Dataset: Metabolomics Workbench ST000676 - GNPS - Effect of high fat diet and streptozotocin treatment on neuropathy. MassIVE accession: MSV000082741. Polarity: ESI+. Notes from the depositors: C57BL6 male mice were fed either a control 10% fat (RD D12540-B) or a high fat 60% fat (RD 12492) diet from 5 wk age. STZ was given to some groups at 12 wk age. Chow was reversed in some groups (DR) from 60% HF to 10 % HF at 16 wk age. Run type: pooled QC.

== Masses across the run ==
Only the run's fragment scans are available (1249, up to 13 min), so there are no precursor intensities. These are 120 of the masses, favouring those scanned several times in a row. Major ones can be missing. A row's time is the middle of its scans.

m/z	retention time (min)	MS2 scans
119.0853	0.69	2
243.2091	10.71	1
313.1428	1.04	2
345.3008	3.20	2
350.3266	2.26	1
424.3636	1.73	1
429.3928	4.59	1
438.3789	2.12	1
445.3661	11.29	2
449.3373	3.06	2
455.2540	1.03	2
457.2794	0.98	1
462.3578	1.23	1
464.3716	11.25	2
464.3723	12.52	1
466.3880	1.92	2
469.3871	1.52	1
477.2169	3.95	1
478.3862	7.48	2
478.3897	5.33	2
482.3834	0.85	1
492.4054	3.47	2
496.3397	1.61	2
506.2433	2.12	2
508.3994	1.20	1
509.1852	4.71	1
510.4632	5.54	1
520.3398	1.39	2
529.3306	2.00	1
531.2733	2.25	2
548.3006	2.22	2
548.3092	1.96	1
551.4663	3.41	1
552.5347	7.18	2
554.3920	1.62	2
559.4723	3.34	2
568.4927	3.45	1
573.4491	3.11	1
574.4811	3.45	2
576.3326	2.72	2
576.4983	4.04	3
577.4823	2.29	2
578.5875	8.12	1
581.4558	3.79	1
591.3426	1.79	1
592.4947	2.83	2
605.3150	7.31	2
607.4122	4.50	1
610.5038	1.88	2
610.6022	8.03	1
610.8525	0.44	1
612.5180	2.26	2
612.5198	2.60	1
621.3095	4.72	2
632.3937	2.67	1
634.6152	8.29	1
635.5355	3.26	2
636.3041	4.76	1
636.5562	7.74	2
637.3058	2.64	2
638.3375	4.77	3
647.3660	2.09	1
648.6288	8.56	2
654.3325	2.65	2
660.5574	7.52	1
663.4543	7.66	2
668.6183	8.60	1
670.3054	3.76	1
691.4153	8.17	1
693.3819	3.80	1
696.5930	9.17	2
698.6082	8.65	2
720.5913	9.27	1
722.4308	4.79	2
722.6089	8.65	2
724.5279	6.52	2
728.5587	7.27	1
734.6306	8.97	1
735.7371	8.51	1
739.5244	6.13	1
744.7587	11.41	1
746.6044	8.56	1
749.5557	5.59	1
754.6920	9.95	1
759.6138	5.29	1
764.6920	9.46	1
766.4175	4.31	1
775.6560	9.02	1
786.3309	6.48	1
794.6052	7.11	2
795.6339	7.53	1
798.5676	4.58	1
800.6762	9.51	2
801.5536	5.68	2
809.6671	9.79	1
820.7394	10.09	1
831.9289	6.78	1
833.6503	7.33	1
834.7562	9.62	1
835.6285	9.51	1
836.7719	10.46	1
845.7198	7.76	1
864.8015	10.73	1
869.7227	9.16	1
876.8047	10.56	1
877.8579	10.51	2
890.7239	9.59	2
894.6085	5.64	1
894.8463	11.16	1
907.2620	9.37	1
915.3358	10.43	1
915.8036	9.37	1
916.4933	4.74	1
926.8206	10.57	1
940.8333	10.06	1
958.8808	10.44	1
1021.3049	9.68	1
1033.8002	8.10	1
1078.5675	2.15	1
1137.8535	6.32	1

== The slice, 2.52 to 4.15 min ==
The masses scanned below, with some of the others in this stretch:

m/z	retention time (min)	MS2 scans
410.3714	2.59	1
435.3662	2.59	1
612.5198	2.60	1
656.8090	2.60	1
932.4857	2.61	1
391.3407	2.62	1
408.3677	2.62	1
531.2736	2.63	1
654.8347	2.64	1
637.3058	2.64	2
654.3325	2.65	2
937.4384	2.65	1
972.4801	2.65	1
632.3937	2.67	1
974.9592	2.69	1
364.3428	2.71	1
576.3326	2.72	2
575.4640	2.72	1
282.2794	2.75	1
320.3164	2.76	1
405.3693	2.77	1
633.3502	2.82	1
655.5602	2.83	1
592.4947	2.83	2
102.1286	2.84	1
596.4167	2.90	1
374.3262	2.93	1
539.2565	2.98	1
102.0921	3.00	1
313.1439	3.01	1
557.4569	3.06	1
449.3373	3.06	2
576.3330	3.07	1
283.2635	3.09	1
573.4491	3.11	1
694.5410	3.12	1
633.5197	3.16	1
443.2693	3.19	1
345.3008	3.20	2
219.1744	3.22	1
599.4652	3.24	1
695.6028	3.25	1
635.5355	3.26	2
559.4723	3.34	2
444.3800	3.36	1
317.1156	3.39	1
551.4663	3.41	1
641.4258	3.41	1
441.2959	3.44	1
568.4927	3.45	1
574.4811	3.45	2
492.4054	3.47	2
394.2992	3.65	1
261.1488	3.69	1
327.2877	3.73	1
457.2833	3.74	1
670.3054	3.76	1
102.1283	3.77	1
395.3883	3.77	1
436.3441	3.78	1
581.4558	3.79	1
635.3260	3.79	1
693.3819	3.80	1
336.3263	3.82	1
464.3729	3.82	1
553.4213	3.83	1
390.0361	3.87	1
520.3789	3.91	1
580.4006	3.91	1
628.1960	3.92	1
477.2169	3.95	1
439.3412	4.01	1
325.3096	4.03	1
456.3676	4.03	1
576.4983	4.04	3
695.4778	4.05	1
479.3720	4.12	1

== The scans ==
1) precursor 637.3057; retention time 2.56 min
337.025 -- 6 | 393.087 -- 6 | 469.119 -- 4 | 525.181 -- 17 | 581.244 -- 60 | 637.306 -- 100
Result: Tentative composition C33H51O8P2+. Another ion of the same compound would help confirm this. Confidence 0.76.
Assigned peaks:
  637.306 precursor
  581.244 C29H43O8P2+ (loss of C4H8)
  525.181 C25H35O8P2+
  469.119 C21H27O8P2+
  393.087 C15H23O8P2+

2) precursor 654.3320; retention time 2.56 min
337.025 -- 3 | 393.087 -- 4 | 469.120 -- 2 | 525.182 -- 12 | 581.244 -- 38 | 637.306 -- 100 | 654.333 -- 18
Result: Tentatively CC(C)(C)c1ccc(OP2(=O)OCC3(CO2)COP(=O)(Oc2ccc(C(C)(C)C)cc2C(C)(C)C)OC3)c(C(C)(C)C)c1 (C33H50O8P2, [M+NH4]+). Confidence 0.63.
Possible structures for C33H50O8P2 [M+NH4]+ (probability):
  0.63 CC(C)(C)c1ccc(OP2(=O)OCC3(CO2)COP(=O)(Oc2ccc(C(C)(C)C)cc2C(C)(C)C)OC3)c(C(C)(C)C)c1
  0.37 not listed
Assigned peaks:
  654.333 precursor
  637.306 C33H51O8P2+ (loss of NH3)
  581.244 C29H43O8P2+ (loss of C4H11N)
  525.182 C25H35O8P2+

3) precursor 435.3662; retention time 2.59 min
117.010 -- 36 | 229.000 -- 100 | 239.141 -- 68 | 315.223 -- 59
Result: Tentative composition C24H51O6+. This scan alone may not settle the call.

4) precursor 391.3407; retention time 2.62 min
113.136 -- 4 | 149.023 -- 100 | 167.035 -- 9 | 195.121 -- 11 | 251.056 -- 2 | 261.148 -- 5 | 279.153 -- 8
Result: Tentative composition C22H47O5+. Another ion of the same compound would help confirm this.

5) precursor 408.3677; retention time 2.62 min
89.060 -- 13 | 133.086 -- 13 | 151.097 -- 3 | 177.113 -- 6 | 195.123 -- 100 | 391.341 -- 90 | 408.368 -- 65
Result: [M+NH4]+ of C22H46O5; a weak lead is 2-[2-[2-(2-tetradecoxyethoxy)ethoxy]ethoxy]ethanol, CCCCCCCCCCCCCCOCCOCCOCCOCCO or something close to it. Confidence 0.51.
Assigned peaks:
  408.368 precursor
  391.341 C22H47O5+ (loss of NH3)
  195.123 C8H19O5+

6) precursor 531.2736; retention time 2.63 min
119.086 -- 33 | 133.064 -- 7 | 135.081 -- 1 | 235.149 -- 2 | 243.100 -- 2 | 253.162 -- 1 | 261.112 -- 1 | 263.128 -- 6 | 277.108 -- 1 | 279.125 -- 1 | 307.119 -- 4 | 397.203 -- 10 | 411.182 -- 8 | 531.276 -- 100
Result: Tentative composition C33H39O6+. Another ion of the same compound would help confirm this. Confidence 0.74.
Assigned peaks:
  531.276 precursor
  411.182 C24H27O6+
  397.203 C24H29O5+
  307.119 C16H19O6+
  263.128 C15H19O4+
  235.149 C18H19+
  133.064 C9H9O+
  119.086 C9H11+

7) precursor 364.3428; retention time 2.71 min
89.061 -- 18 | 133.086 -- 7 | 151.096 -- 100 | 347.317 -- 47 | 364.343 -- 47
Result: Likely 2-[2-(2-tetradecoxyethoxy)ethoxy]ethanol, CCCCCCCCCCCCCCOCCOCCOCCO or a close isomer (C20H42O4, [M+NH4]+). Confidence 0.72. Likely class: Organooxygen compounds.
Assigned peaks:
  364.343 precursor
  347.317 C20H43O4+ (loss of NH3)
  151.096 C6H15O4+

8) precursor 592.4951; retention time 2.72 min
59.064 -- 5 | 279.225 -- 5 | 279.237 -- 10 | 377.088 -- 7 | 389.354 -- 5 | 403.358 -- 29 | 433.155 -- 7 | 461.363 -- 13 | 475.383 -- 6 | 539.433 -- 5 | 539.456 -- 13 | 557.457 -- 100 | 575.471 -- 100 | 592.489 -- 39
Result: Tentative composition C36H66NO5+. This scan alone may not settle the call. Confidence 0.69.
Assigned peaks:
  592.489 precursor
  557.457 C36H61O4+ (loss of H2O + NH3)
  461.363 C29H49O4+
  403.358 C27H47O2+

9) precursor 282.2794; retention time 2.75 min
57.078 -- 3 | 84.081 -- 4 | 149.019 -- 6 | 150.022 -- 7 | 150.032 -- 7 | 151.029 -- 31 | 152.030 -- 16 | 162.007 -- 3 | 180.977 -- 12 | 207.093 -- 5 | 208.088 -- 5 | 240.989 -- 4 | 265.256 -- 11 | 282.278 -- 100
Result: Tentative composition C18H36NO+.

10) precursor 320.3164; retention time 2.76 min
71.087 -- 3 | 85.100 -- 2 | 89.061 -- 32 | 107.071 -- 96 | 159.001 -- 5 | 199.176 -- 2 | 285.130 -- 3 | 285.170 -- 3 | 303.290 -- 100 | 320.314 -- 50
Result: [M+NH4]+ of C18H38O3; a weak lead is 2-(2-tetradecoxyethoxy)ethanol, CCCCCCCCCCCCCCOCCOCCO or something close to it. Confidence 0.62.
Assigned peaks:
  320.314 precursor
  303.290 C18H39O3+ (loss of NH3)
  107.071 C4H11O3+

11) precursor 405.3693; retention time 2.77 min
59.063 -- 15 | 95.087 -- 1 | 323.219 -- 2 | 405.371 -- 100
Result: Tentative composition C22H49N2O4+. Another ion of the same compound would help confirm this.

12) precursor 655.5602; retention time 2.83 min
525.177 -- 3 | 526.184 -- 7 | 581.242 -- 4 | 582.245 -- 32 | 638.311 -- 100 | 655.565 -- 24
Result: Tentative composition C38H75N2O6+. Another ion of the same compound would help confirm this. Much of the strong signal is not assigned to this ion.

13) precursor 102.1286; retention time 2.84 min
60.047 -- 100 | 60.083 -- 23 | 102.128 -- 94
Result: Tentative composition C6H16N+.

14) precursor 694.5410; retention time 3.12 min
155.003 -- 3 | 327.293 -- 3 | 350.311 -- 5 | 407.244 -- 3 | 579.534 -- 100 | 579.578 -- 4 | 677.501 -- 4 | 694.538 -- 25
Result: Tentative composition C37H77NO8P+.

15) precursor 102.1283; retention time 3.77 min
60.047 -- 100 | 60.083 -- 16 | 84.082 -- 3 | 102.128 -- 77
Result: Tentative composition C6H16N+.

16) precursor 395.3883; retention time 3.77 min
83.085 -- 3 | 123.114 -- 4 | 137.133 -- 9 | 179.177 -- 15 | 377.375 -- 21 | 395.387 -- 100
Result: Probably FA 26:1, C26H50O2, as [M+H]+. Confidence 0.78.
Assigned peaks:
  395.387 precursor
  377.375 C26H49O+ (loss of H2O)
  137.133 C10H17+
  83.085 C6H11+

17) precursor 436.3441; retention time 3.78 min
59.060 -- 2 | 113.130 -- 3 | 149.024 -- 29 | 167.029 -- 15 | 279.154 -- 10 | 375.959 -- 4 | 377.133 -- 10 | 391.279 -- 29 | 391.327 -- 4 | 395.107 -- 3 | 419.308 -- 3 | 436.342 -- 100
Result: Tentative composition C26H46NO4+. This scan alone may not settle the call.

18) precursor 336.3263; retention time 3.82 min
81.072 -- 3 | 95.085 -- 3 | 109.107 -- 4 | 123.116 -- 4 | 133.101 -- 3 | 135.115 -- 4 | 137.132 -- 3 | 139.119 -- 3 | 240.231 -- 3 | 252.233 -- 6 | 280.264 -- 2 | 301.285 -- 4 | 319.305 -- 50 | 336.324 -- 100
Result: The ion is C22H42NO+. This scan alone may not settle the call.

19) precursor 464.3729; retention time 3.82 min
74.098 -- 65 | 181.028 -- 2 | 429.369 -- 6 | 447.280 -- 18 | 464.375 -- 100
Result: Tentative composition C28H50NO4+. This scan alone may not settle the call.

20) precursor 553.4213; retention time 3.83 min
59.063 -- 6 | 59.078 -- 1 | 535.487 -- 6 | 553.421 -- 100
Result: Tentative composition C31H57N2O6+. Another ion of the same compound would help confirm this.

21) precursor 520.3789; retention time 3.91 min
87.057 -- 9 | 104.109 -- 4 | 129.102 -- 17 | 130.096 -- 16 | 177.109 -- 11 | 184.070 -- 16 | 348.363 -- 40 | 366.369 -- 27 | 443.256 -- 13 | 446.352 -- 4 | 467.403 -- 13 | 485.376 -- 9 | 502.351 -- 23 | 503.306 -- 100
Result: Tentative composition C27H55NO6P+. This scan alone may not settle the call.

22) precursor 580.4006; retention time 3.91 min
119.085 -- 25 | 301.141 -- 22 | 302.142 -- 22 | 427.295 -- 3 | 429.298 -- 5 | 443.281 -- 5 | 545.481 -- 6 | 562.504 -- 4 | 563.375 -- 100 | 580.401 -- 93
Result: Losses from the precursor: NH3 to 563.375. By mass alone: 119.085 C9H11+. No formula scored well. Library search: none.

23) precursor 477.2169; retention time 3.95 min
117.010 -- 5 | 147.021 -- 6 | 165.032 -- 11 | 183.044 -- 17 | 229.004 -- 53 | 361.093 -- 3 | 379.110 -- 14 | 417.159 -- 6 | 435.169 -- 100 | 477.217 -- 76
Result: Tentative composition C22H39O7P2+. Confidence 0.74.
Assigned peaks:
  477.217 precursor
  435.169 C19H33O7P2+ (loss of C3H6)
  417.159 C19H31O6P2+ (loss of C3H8O)
  183.044 C12H7O2+
  147.021 C5H8O3P+

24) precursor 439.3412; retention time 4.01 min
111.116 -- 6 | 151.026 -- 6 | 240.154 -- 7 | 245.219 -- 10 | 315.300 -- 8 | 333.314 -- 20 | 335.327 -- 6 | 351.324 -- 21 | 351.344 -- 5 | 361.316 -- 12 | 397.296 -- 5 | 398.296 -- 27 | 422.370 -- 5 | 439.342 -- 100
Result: Tentative composition C26H47O5+. This scan alone may not settle the call.

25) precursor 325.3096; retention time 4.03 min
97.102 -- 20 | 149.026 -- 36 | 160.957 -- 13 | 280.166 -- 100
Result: Tentative composition C21H41O2+. This scan alone may not settle the call.

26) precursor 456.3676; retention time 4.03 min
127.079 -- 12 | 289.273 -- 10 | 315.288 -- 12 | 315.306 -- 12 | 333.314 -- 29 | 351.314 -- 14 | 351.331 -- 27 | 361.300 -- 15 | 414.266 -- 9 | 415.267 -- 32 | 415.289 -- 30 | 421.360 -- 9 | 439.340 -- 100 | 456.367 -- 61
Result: C26H50NO5+; most likely C26H46O5 as [M+NH4]+. No structure assigned. This scan alone may not settle the call. Confidence 0.91.
Possible structures for C26H46O5 [M+NH4]+ (probability):
  0.41 CCCCCCCCCCCCCCCCCC=C1CC(CO)(COC(C)=O)OC1=O
  0.59 not listed
Assigned peaks:
  456.367 precursor
  439.340 C26H47O5+ (loss of NH3)
  361.300 C23H39NO2+•
  333.314 C23H41O+
  315.306 C23H39+
  315.288 C19H39O3+
  289.273 C17H37O3+

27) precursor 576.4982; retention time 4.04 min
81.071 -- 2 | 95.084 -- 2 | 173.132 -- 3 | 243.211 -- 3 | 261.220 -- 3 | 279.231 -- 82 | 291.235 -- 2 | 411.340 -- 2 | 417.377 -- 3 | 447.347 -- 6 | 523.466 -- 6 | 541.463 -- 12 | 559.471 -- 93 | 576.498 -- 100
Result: C36H66NO4+; most likely C36H62O4 as [M+NH4]+. No structure assigned. Confidence 0.97.
Assigned peaks:
  576.498 precursor
  559.471 C36H63O4+ (loss of NH3)
  541.463 C36H61O3+ (loss of H2O + NH3)
  447.347 C28H47O4+
  279.231 C18H31O2+

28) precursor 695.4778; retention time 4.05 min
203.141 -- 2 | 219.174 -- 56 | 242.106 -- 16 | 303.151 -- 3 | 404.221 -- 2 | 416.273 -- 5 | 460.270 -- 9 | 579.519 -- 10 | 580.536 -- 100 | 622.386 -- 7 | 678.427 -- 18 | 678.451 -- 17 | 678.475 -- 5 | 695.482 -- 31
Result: Tentative composition C40H63N4O6+.

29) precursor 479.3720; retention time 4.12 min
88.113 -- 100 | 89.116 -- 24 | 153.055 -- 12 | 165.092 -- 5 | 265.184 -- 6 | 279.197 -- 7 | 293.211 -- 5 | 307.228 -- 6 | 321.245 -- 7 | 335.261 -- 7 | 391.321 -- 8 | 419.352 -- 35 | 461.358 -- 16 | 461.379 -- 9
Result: Losses from the precursor: C2H4O2 to 419.352. By mass alone: 88.113 C5H14N+. No formula scored well. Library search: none.

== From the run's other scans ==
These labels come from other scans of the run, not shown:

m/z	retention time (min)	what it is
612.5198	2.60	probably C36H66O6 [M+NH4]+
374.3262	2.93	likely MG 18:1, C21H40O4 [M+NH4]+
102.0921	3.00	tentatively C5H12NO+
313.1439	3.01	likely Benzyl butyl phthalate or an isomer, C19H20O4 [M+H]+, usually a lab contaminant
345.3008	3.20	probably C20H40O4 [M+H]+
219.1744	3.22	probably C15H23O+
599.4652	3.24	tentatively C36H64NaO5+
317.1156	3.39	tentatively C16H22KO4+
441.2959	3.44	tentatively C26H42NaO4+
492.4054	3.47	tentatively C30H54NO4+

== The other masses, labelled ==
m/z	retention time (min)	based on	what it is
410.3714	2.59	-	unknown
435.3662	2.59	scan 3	tentatively C24H51O6+
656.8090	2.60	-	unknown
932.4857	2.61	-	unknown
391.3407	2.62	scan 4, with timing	probably [M+H]+ of the molecule that gives 408.3677 (C22H46O5), usually a lab contaminant
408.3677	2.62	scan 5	tentatively 2-[2-[2-(2-tetradecoxyethoxy)ethoxy]ethoxy]ethanol or an isomer, C22H46O5 [M+NH4]+, usually a lab contaminant
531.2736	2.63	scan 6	tentatively C33H39O6+
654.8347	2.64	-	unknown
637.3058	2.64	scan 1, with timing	probably [M+H]+ of the molecule that gives 654.3325 (C33H50O8P2), usually a lab contaminant
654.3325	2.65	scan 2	tentatively CC(C)(C)c1ccc(OP2(=O)OCC3(CO2)COP(=O)(Oc2ccc(C(C)(C)C)cc2C(C)(C)C)OC3)c(C(C)(C)C)c1, C33H50O8P2 [M+NH4]+, usually a lab contaminant
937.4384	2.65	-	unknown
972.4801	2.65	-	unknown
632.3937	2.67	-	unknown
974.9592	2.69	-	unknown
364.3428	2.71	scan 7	likely 2-[2-(2-tetradecoxyethoxy)ethoxy]ethanol or an isomer, C20H42O4 [M+NH4]+, usually a lab contaminant
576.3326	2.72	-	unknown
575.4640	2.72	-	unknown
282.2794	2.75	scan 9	tentatively C18H36NO+
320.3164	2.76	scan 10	tentatively 2-(2-tetradecoxyethoxy)ethanol or an isomer, C18H38O3 [M+NH4]+, usually a lab contaminant
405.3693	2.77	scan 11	tentatively C22H49N2O4+
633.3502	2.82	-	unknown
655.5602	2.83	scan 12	tentatively C38H75N2O6+ (the spectrum may be mixed)
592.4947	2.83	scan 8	tentatively C36H66NO5+
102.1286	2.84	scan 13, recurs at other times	tentatively C6H16N+ (perhaps background, or a peak's tail)
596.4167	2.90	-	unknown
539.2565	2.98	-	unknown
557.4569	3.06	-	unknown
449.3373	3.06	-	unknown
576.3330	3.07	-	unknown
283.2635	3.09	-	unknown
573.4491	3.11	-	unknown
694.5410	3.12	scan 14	tentatively C37H77NO8P+
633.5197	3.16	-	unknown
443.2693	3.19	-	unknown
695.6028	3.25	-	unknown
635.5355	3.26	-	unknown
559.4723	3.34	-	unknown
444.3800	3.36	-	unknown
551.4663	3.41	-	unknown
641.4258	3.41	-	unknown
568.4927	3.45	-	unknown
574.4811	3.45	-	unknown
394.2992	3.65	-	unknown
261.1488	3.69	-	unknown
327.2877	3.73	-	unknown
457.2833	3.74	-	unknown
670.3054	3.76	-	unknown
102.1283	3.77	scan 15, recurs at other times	tentatively C6H16N+ (perhaps background, or a peak's tail)
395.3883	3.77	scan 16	likely FA 26:1, C26H50O2 [M+H]+
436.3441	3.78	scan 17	tentatively C26H46NO4+
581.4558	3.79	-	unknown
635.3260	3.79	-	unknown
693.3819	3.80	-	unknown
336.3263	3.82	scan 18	probably C22H42NO+
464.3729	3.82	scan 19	tentatively C28H50NO4+
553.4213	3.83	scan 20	tentatively C31H57N2O6+
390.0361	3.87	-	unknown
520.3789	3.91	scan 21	tentatively C27H55NO6P+
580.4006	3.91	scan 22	unknown
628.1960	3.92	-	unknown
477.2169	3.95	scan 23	tentatively C22H39O7P2+
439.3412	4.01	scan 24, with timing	probably [M+H]+ of the molecule that gives 456.3676 (C26H46O5)
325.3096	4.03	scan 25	tentatively C21H41O2+
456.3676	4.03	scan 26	probably C26H46O5 [M+NH4]+
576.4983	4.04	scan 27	probably C36H62O4 [M+NH4]+
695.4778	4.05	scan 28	tentatively C40H63N4O6+
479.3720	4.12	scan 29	unknown

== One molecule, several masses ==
- At 2.62 min, 2 masses probably come from one molecule, tentatively 2-[2-[2-(2-tetradecoxyethoxy)ethoxy]ethoxy]ethanol or an isomer (C22H46O5), usually a lab contaminant: 408.3677 [M+NH4]+ and 391.3407 [M+H]+.
- At 2.65 min, 2 masses probably come from one molecule, tentatively CC(C)(C)c1ccc(OP2(=O)OCC3(CO2)COP(=O)(Oc2ccc(C(C)(C)C)cc2C(C)(C)C)OC3)c(C(C)(C)C)c1 (C33H50O8P2), usually a lab contaminant: 654.3325 [M+NH4]+ and 637.3058 [M+H]+.
- At 4.03 min, 2 masses probably come from one molecule, C26H46O5: 456.3676 [M+NH4]+ and 439.3412 [M+H]+.